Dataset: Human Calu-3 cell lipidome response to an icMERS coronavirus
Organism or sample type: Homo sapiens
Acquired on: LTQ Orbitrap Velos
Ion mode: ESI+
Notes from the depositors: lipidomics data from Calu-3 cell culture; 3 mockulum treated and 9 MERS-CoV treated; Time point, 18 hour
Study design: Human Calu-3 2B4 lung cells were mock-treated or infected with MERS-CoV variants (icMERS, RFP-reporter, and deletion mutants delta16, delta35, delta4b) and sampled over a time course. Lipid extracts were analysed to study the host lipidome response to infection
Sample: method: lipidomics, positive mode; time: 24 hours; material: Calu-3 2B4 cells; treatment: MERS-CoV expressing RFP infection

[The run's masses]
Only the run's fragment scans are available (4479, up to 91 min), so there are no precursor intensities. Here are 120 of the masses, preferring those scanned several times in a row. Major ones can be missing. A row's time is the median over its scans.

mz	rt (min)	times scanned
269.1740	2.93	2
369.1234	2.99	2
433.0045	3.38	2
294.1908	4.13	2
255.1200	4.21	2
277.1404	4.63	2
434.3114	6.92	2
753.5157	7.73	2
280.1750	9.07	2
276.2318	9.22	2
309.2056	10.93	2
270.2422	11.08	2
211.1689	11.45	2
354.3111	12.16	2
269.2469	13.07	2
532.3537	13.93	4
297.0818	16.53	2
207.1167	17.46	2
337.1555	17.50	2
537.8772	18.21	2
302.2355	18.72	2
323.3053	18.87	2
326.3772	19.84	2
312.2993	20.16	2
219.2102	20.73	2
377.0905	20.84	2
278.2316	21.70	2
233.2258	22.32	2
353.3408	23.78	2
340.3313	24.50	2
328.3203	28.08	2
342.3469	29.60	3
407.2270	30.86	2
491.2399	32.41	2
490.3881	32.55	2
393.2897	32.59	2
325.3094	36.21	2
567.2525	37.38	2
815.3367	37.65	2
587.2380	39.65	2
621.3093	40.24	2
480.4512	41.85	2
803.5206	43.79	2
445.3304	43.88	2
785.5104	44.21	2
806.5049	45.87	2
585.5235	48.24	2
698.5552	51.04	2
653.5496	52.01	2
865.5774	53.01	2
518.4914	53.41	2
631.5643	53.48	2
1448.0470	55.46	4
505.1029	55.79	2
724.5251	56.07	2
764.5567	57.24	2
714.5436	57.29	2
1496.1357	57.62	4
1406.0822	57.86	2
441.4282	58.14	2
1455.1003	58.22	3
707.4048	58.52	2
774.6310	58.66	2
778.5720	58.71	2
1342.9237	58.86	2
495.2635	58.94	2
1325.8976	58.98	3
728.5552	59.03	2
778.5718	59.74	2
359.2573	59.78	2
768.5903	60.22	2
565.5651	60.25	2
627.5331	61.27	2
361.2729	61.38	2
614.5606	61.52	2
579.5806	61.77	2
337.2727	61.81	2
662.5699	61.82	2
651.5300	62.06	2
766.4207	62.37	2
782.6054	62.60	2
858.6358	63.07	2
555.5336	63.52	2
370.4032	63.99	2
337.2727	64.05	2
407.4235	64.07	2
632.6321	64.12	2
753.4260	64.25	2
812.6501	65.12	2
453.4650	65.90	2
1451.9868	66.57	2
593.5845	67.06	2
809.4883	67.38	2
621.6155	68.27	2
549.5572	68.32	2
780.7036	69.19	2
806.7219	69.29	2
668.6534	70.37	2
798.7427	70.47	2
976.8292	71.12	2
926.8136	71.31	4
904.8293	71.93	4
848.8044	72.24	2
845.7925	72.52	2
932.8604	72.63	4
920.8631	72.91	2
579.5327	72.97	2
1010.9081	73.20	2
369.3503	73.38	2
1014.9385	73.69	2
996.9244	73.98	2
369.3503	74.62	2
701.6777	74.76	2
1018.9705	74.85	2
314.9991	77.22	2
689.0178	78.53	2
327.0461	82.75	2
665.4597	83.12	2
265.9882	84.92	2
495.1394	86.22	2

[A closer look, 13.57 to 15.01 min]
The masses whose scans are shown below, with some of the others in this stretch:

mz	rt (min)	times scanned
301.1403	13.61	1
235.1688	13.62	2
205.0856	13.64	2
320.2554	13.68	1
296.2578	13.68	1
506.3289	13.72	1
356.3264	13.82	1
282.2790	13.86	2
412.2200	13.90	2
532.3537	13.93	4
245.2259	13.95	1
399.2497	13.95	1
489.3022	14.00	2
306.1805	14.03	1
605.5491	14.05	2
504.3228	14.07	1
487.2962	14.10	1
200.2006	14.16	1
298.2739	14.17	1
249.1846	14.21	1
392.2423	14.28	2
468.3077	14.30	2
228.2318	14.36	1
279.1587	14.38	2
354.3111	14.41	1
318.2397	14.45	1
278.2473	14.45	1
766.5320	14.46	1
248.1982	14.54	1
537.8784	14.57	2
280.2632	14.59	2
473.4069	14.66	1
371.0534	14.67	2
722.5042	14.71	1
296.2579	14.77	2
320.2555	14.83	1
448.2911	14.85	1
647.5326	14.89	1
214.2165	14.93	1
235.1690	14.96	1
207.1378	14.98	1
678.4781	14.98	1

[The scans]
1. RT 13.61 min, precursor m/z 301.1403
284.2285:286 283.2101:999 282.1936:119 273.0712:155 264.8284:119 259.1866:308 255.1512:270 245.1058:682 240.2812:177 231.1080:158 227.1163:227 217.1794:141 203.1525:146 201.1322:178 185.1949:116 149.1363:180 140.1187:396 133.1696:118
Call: Ion formula C16H22NaO4+; adduct and structure open. A better scan would help confirm this. Some main peaks are unassigned, so the spectrum may be mixed.

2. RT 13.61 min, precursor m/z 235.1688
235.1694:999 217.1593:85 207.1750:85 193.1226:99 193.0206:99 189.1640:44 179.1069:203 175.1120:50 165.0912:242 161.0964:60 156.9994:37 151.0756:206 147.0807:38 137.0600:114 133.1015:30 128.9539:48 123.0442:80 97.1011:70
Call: Ion formula C15H23O2+; adduct and structure open. Estimated probability 1.00.
Peaks: 97.1011 C7H13+ loss of C8H10O2; 123.0442 C7H7O2+ loss of C8H16; 133.1015 C10H13+ loss of C5H10O2; 137.0600 C8H9O2+ loss of C7H14; 147.0807 C10H11O+ loss of C5H12O; 151.0756 C9H11O2+ loss of C6H12; 161.0964 C11H13O+ loss of C4H10O; 165.0912 C10H13O2+ loss of C5H10; 175.1120 C12H15O+ loss of C3H8O; 179.1069 C11H15O2+ loss of C4H8; 189.1640 C14H21+ loss of CH2O2; 193.1226 C12H17O2+ loss of C3H6; 207.1750 C14H23O+ loss of CO; 217.1593 C15H21O+ loss of H2O; 235.1694 C15H23O2+ precursor

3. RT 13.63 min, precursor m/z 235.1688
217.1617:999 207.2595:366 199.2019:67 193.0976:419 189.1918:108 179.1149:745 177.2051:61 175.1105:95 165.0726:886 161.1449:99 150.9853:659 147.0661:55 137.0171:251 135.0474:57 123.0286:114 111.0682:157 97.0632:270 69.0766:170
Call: Ion formula C15H23O2+; adduct and structure open. A better scan would help confirm this. Some main peaks are unassigned, so the spectrum may be mixed.

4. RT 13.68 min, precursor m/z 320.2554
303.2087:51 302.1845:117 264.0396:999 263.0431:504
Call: Ion formula C18H35NNaO2+; adduct and structure open. Another ion of the same compound would help confirm this.

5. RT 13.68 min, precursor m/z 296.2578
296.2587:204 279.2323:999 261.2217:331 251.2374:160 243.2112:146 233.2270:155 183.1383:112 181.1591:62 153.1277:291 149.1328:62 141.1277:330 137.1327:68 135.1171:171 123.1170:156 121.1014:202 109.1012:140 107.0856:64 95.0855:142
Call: Ion formula C18H34NO2+; adduct and structure open. Estimated probability 0.99.
Peaks: 95.0855 C7H11+; 107.0856 C8H11+ loss of C10H23NO2; 109.1012 C8H13+ loss of C10H21NO2; 121.1014 C9H13+ loss of C9H21NO2; 123.1170 C9H15+ loss of C9H19NO2; 135.1171 C10H15+ loss of C8H19NO2; 137.1327 C10H17+ loss of C8H17NO2; 141.1277 C9H17O+ loss of C9H17NO; 149.1328 C11H17+ loss of C7H17NO2; 153.1277 C10H17O+ loss of C8H17NO; 181.1591 C12H21O+ loss of C6H13NO; 183.1383 C11H19O2+ loss of C7H15N; 233.2270 C17H29+ loss of CH5NO2; 243.2112 C18H27+ loss of 2 H2O + NH3; 251.2374 C17H31O+ loss of CH3NO; 261.2217 C18H29O+ loss of H2O + NH3; 279.2323 C18H31O2+ loss of NH3; 296.2587 C18H34NO2+ precursor

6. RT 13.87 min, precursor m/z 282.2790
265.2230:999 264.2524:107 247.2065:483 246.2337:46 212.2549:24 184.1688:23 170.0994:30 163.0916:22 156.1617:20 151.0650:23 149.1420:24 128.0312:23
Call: Ion formula C18H36NO+; adduct and structure open. A better scan would help confirm this. Some main peaks are unassigned, so the spectrum may be mixed.

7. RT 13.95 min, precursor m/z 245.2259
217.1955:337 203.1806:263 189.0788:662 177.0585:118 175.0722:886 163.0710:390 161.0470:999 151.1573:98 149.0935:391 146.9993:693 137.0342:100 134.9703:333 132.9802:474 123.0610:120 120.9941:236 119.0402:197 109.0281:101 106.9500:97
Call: Ion formula C18H29+; adduct and structure open. A better scan would help confirm this. Some main peaks are unassigned, so the spectrum may be mixed.

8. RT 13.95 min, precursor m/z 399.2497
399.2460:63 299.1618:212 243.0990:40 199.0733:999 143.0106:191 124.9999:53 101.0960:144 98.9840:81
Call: [M+H]+ of Tri(butoxyethyl)phosphate (C18H39O7P); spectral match. CCCCOCCOP(=O)(OCCOCCCC)OCCOCCCC.
Peaks: 98.9840 H4O4P+; 101.0960 C6H13O+ (piece *CCOCCCC); 124.9999 C2H6O4P+; 143.0106 C2H8O5P+; 199.0733 C6H16O5P+; 243.0990 C8H20O6P+ loss of C10H20O; 299.1618 C12H28O6P+ (piece *OP(=O)(OCCOCCCC)OCCOCCCC)

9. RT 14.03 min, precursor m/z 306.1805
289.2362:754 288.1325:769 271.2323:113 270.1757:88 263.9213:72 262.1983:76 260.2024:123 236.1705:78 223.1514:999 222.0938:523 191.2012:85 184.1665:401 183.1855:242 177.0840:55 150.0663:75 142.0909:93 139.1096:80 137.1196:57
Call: Tentative composition C16H24N3O3+. A better scan would help confirm this. Some main peaks are unassigned, so the spectrum may be mixed.

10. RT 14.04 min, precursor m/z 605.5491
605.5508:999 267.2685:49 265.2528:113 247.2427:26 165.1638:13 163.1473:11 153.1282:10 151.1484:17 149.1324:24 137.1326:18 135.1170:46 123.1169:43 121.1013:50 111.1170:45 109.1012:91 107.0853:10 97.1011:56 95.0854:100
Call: C39H73O4+; most likely C39H74O5 as [M+H-H2O]+. No structure assigned. Estimated probability 0.93.
Peaks: 95.0854 C7H11+; 97.1011 C7H13+; 107.0853 C8H11+; 109.1012 C8H13+; 111.1170 C8H15+; 121.1013 C9H13+; 123.1169 C9H15+; 135.1170 C10H15+; 137.1326 C10H17+; 149.1324 C11H17+; 151.1484 C11H19+; 153.1282 C10H17O+; 163.1473 C12H19+; 165.1638 C12H21+; 247.2427 C18H31+; 265.2528 C18H33O+; 267.2685 C18H35O+; 605.5508 C39H73O4+ precursor

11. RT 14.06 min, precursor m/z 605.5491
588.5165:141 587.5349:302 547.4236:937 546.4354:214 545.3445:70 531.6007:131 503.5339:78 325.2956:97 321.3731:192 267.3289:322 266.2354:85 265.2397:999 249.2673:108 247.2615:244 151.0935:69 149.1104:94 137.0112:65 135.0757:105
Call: Ion formula C39H73O4+; adduct and structure open. A better scan would help confirm this.

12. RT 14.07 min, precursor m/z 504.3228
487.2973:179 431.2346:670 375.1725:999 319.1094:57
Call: Tentative composition C29H47NO4P+. Estimated probability 0.59.
Peaks: 319.1094 C17H20O4P+ loss of C12H27N; 375.1725 C21H28O4P+ loss of C8H19N; 431.2346 C25H36O4P+ loss of C4H11N; 487.2973 C29H44O4P+ loss of NH3
Chance of each structure for C29H43O4P [M+NH4]+: CC(C)(C)c1cc2c(c(C(C)(C)C)c1)OP(=O)(O)Oc1c(cc(C(C)(C)C)cc1C(C)(C)C)C2 (0.47); not listed (0.53)

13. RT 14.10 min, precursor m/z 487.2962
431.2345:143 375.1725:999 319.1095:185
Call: Tentatively CC(C)(C)c1cc2c(c(C(C)(C)C)c1)OP(=O)(O)Oc1c(cc(C(C)(C)C)cc1C(C)(C)C)C2 (C29H43O4P, [M+H]+). Estimated probability 0.53.
Peaks: 319.1095 C17H20O4P+ loss of C12H24; 375.1725 C21H28O4P+ loss of C8H16; 431.2345 C25H36O4P+ loss of C4H8
Chance of each structure for C29H43O4P [M+H]+: CC(C)(C)c1cc2c(c(C(C)(C)C)c1)OP(=O)(O)Oc1c(cc(C(C)(C)C)cc1C(C)(C)C)C2 (0.53); CC(C)(C)c1ccc2c(C(C)(C)C)c1Cc1c(C(C)(C)C)ccc(c1C(C)(C)C)OP(=O)(O)O2 (0.04); COP1(=O)Oc2c(cc(C(C)(C)C)cc2C(C)(C)C)-c2cc(C(C)(C)C)cc(C(C)(C)C)c2O1 (0.04); CC(C)(C)c1cc2c(c(C(C)(C)C)c1)Cc1c(cc(C(C)(C)C)cc1C(C)(C)C)OP(=O)(O)O2 (0.04); not listed (0.35)

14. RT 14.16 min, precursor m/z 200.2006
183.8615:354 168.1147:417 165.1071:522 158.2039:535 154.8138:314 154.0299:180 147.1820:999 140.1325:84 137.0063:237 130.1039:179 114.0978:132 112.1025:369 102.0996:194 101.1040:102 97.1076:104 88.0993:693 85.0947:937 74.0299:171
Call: Tentative composition C12H26NO+. Some main peaks are unassigned, so the spectrum may be mixed.

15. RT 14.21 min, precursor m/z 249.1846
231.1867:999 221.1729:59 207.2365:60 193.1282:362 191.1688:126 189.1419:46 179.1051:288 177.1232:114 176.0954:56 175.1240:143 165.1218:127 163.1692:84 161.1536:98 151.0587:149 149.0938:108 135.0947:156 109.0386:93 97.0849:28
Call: Ion formula C16H25O2+; adduct and structure open. A better scan would help confirm this. Some main peaks are unassigned, so the spectrum may be mixed.

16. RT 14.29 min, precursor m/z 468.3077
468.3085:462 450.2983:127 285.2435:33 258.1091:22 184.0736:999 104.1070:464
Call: Fragments are those of a lysophosphatidylcholine. Mass fits LPC 14:0, C22H46NO7P, as [M+H]+.
Peaks: 104.1070 C5H14NO+; 184.0736 C5H15NO4P+; 450.2983 C22H45NO6P+ loss of H2O; 468.3085 C22H47NO7P+ precursor

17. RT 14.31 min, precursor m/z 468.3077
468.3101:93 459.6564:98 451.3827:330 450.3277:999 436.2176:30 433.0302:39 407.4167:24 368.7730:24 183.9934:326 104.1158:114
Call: Ion formula C22H47NO7P+; adduct and structure open. A better scan would help confirm this. Some main peaks are unassigned, so the spectrum may be mixed.

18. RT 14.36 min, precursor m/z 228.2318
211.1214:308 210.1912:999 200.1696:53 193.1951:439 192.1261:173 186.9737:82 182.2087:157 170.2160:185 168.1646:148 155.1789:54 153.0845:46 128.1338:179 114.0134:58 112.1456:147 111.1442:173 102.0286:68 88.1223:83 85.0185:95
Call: Tentative composition C14H30NO+. Some main peaks are unassigned, so the spectrum may be mixed.

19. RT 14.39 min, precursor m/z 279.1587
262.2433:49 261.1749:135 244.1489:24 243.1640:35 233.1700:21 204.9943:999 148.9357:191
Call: Ion formula C16H23O4+; adduct and structure open. A better scan would help confirm this. Some main peaks are unassigned, so the spectrum may be mixed.

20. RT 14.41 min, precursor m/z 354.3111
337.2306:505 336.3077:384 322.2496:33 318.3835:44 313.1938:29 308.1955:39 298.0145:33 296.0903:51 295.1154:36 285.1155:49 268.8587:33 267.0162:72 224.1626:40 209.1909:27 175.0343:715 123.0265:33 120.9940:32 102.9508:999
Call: Likely siloxane background ion. A better scan would help confirm this. Estimated probability 0.93.

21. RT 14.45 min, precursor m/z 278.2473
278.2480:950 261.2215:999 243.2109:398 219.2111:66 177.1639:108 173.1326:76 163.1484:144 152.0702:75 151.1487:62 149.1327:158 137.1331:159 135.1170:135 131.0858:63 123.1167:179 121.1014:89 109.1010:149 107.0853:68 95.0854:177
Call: Ion formula C18H32NO+; adduct and structure open. Estimated probability 0.99.
Peaks: 95.0854 C7H11+ loss of C11H21NO; 107.0853 C8H11+ loss of C10H21NO; 109.1010 C8H13+ loss of C10H19NO; 121.1014 C9H13+ loss of C9H19NO; 123.1167 C9H15+ loss of C9H17NO; 131.0858 C10H11+; 135.1170 C10H15+ loss of C8H17NO; 137.1331 C10H17+ loss of C8H15NO; 149.1327 C11H17+ loss of C7H15NO; 151.1487 C11H19+ loss of C7H13NO; 163.1484 C12H19+ loss of C6H13NO; 177.1639 C13H21+ loss of C5H11NO; 219.2111 C16H27+ loss of C2H5NO; 243.2109 C18H27+ loss of H2O + NH3; 261.2215 C18H29O+ loss of NH3; 278.2480 C18H32NO+ precursor

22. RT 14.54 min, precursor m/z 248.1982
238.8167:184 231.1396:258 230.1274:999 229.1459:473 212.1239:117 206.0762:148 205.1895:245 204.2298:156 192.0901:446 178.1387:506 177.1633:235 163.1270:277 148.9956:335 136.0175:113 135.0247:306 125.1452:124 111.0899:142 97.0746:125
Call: Tentative composition C14H27NNaO+. Another ion of the same compound would help confirm this. Some main peaks are unassigned, so the spectrum may be mixed.

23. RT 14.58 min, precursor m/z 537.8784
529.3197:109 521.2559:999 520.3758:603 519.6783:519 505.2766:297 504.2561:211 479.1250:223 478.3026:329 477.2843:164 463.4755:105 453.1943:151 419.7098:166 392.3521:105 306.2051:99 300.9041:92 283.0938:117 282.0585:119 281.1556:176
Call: Likely inorganic or metal-containing ion. A better scan would help confirm this. Estimated probability 0.78.

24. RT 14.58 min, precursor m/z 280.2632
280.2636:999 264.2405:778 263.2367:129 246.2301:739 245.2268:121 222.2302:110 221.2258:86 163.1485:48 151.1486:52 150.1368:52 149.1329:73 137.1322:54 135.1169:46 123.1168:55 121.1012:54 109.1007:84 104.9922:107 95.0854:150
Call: Ion formula C18H34NO+; adduct and structure open. Some main peaks are unassigned, so the spectrum may be mixed.

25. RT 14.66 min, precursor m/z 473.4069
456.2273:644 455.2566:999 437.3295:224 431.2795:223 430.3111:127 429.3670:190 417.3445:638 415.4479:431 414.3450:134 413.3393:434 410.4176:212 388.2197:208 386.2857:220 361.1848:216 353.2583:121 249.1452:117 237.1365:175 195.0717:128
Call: Tentative composition C28H54N2NaO2+. Another ion of the same compound would help confirm this. Some main peaks are unassigned, so the spectrum may be mixed.

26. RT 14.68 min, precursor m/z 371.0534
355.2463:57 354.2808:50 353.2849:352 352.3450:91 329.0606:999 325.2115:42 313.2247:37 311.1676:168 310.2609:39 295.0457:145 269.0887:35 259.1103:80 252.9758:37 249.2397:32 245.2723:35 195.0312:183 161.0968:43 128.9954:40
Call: Likely metal adduct ion. A better scan would help confirm this. Estimated probability 0.76.

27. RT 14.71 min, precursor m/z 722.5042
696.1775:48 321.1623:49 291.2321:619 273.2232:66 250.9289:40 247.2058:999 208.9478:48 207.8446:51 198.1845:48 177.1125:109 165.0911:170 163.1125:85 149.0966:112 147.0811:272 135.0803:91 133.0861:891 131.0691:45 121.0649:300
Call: [M+NH4]+ of C37H68O12; a weak lead is CCCCCCCCCc1ccc(OCCOCCOCCOCCOCCOCCOCCOCCOCCOCCOCCO)cc1 or something close to it. Estimated probability 0.52. Class: Phenol ethers.
Peaks: 121.0649 C8H9O+; 133.0861 C6H13O3+; 135.0803 C9H11O+; 147.0811 C10H11O+; 149.0966 C10H13O+; 163.1125 C11H15O+; 165.0911 C10H13O2+; 177.1125 C8H17O4+; 198.1845 C12H24NO+; 247.2058 C17H27O+; 291.2321 C19H31O2+
Chance of each structure for C37H68O12 [M+NH4]+: CCCCCCCCCc1ccc(OCCOCCOCCOCCOCCOCCOCCOCCOCCOCCOCCO)cc1 (0.39); CCCCCCC(C)(C)c1ccc(OCCOCCOCCOCCOCCOCCOCCOCCOCCOCCOCCO)cc1 (0.05); CCC(C)CCC(CC)c1ccc(OCCOCCOCCOCCOCCOCCOCCOCCOCCOCCOCCO)cc1 (0.05); CCCCCC(C)(CC)c1ccc(OCCOCCOCCOCCOCCOCCOCCOCCOCCOCCOCCO)cc1 (0.04); not listed (0.47)

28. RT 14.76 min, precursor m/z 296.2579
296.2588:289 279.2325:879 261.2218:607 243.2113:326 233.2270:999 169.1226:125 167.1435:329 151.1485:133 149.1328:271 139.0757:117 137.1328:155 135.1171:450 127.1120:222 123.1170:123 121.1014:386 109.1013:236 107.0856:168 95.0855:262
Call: Ion formula C18H34NO2+; adduct and structure open. Estimated probability 1.00.
Peaks: 95.0855 C7H11+; 107.0856 C8H11+ loss of C10H23NO2; 109.1013 C8H13+ loss of C10H21NO2; 121.1014 C9H13+ loss of C9H21NO2; 123.1170 C9H15+ loss of C9H19NO2; 127.1120 C8H15O+ loss of C10H19NO; 135.1171 C10H15+ loss of C8H19NO2; 137.1328 C10H17+ loss of C8H17NO2; 139.0757 C8H11O2+ loss of C10H23N; 149.1328 C11H17+ loss of C7H17NO2; 151.1485 C11H19+ loss of C7H15NO2; 167.1435 C11H19O+ loss of C7H15NO; 169.1226 C10H17O2+ loss of C8H17N; 233.2270 C17H29+ loss of CH5NO2; 243.2113 C18H27+ loss of 2 H2O + NH3; 261.2218 C18H29O+ loss of H2O + NH3; 279.2325 C18H31O2+ loss of NH3; 296.2588 C18H34NO2+ precursor

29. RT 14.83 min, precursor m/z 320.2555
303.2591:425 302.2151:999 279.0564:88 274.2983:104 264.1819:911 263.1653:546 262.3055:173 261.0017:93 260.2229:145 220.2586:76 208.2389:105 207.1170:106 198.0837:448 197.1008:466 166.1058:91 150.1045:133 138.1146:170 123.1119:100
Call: Tentative composition C18H35NNaO2+. Another ion of the same compound would help confirm this.

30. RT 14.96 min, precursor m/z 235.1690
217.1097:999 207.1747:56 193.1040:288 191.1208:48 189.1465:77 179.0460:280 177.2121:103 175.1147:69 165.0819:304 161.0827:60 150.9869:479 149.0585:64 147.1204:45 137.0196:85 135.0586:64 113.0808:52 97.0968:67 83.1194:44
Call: Ion formula C15H23O2+; adduct and structure open. A better scan would help confirm this. Some main peaks are unassigned, so the spectrum may be mixed.

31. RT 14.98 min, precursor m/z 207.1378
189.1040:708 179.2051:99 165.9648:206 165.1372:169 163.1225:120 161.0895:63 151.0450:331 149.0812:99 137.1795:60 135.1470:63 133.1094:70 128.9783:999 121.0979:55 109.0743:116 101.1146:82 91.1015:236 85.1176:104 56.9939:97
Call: Tentative composition C13H19O2+. A better scan would help confirm this. Some main peaks are unassigned, so the spectrum may be mixed.

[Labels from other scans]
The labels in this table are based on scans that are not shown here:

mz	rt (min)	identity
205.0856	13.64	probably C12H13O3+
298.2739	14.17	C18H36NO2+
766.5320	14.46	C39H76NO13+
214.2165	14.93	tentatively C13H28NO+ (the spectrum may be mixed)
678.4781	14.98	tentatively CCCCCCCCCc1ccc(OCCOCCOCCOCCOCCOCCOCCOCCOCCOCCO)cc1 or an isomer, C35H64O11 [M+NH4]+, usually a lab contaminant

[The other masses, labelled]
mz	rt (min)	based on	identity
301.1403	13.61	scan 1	probably C16H22NaO4+ (the spectrum may be mixed)
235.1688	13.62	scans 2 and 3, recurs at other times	C15H23O2+ (perhaps background, or a peak's tail)
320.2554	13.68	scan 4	probably C18H35NNaO2+
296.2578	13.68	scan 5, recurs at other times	C18H34NO2+ (perhaps background, or a peak's tail)
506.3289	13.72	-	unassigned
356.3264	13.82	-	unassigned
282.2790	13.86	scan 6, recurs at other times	probably C18H36NO+ (the spectrum may be mixed) (perhaps background, or a peak's tail)
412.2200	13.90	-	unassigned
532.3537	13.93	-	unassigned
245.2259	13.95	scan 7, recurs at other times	probably C18H29+ (the spectrum may be mixed) (perhaps background, or a peak's tail)
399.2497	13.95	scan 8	putatively Tri(butoxyethyl)phosphate, C18H39O7P [M+H]+, usually a lab contaminant
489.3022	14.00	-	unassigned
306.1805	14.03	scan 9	tentatively C16H24N3O3+ (the spectrum may be mixed)
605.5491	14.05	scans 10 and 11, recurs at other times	probably C39H74O5 [M+H-H2O]+ (perhaps background, or a peak's tail)
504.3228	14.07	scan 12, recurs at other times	tentatively C29H47NO4P+ (perhaps background, or a peak's tail)
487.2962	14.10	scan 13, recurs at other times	tentatively CC(C)(C)c1cc2c(c(C(C)(C)C)c1)OP(=O)(O)Oc1c(cc(C(C)(C)C)cc1C(C)(C)C)C2, C29H43O4P [M+H]+, usually a lab contaminant (perhaps background, or a peak's tail)
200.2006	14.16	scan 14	tentatively C12H26NO+ (the spectrum may be mixed)
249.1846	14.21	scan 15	probably C16H25O2+ (the spectrum may be mixed)
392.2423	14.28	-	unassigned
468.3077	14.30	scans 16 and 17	LPC 14:0, C22H46NO7P [M+H]+
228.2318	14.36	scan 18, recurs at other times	tentatively C14H30NO+ (the spectrum may be mixed) (perhaps background, or a peak's tail)
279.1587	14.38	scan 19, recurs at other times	probably C16H23O4+ (the spectrum may be mixed) (perhaps background, or a peak's tail)
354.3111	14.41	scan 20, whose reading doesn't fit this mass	unassigned
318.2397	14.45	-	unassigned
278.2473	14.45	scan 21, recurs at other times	C18H32NO+ (perhaps background, or a peak's tail)
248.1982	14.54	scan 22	tentatively C14H27NNaO+ (the spectrum may be mixed)
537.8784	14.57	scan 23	probably an inorganic or metal-containing ion
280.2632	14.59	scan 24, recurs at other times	probably C18H34NO+ (the spectrum may be mixed) (perhaps background, or a peak's tail)
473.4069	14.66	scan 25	tentatively C28H54N2NaO2+ (the spectrum may be mixed)
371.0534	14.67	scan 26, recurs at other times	probably a metal adduct ion (perhaps background, or a peak's tail)
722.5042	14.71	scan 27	tentatively CCCCCCCCCc1ccc(OCCOCCOCCOCCOCCOCCOCCOCCOCCOCCOCCO)cc1 or an isomer, C37H68O12 [M+NH4]+, usually a lab contaminant
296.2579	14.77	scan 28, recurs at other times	C18H34NO2+ (perhaps background, or a peak's tail)
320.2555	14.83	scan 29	tentatively C18H35NNaO2+
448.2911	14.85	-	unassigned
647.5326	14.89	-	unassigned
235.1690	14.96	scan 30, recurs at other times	probably C15H23O2+ (the spectrum may be mixed) (perhaps background, or a peak's tail)
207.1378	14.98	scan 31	tentatively C13H19O2+ (the spectrum may be mixed)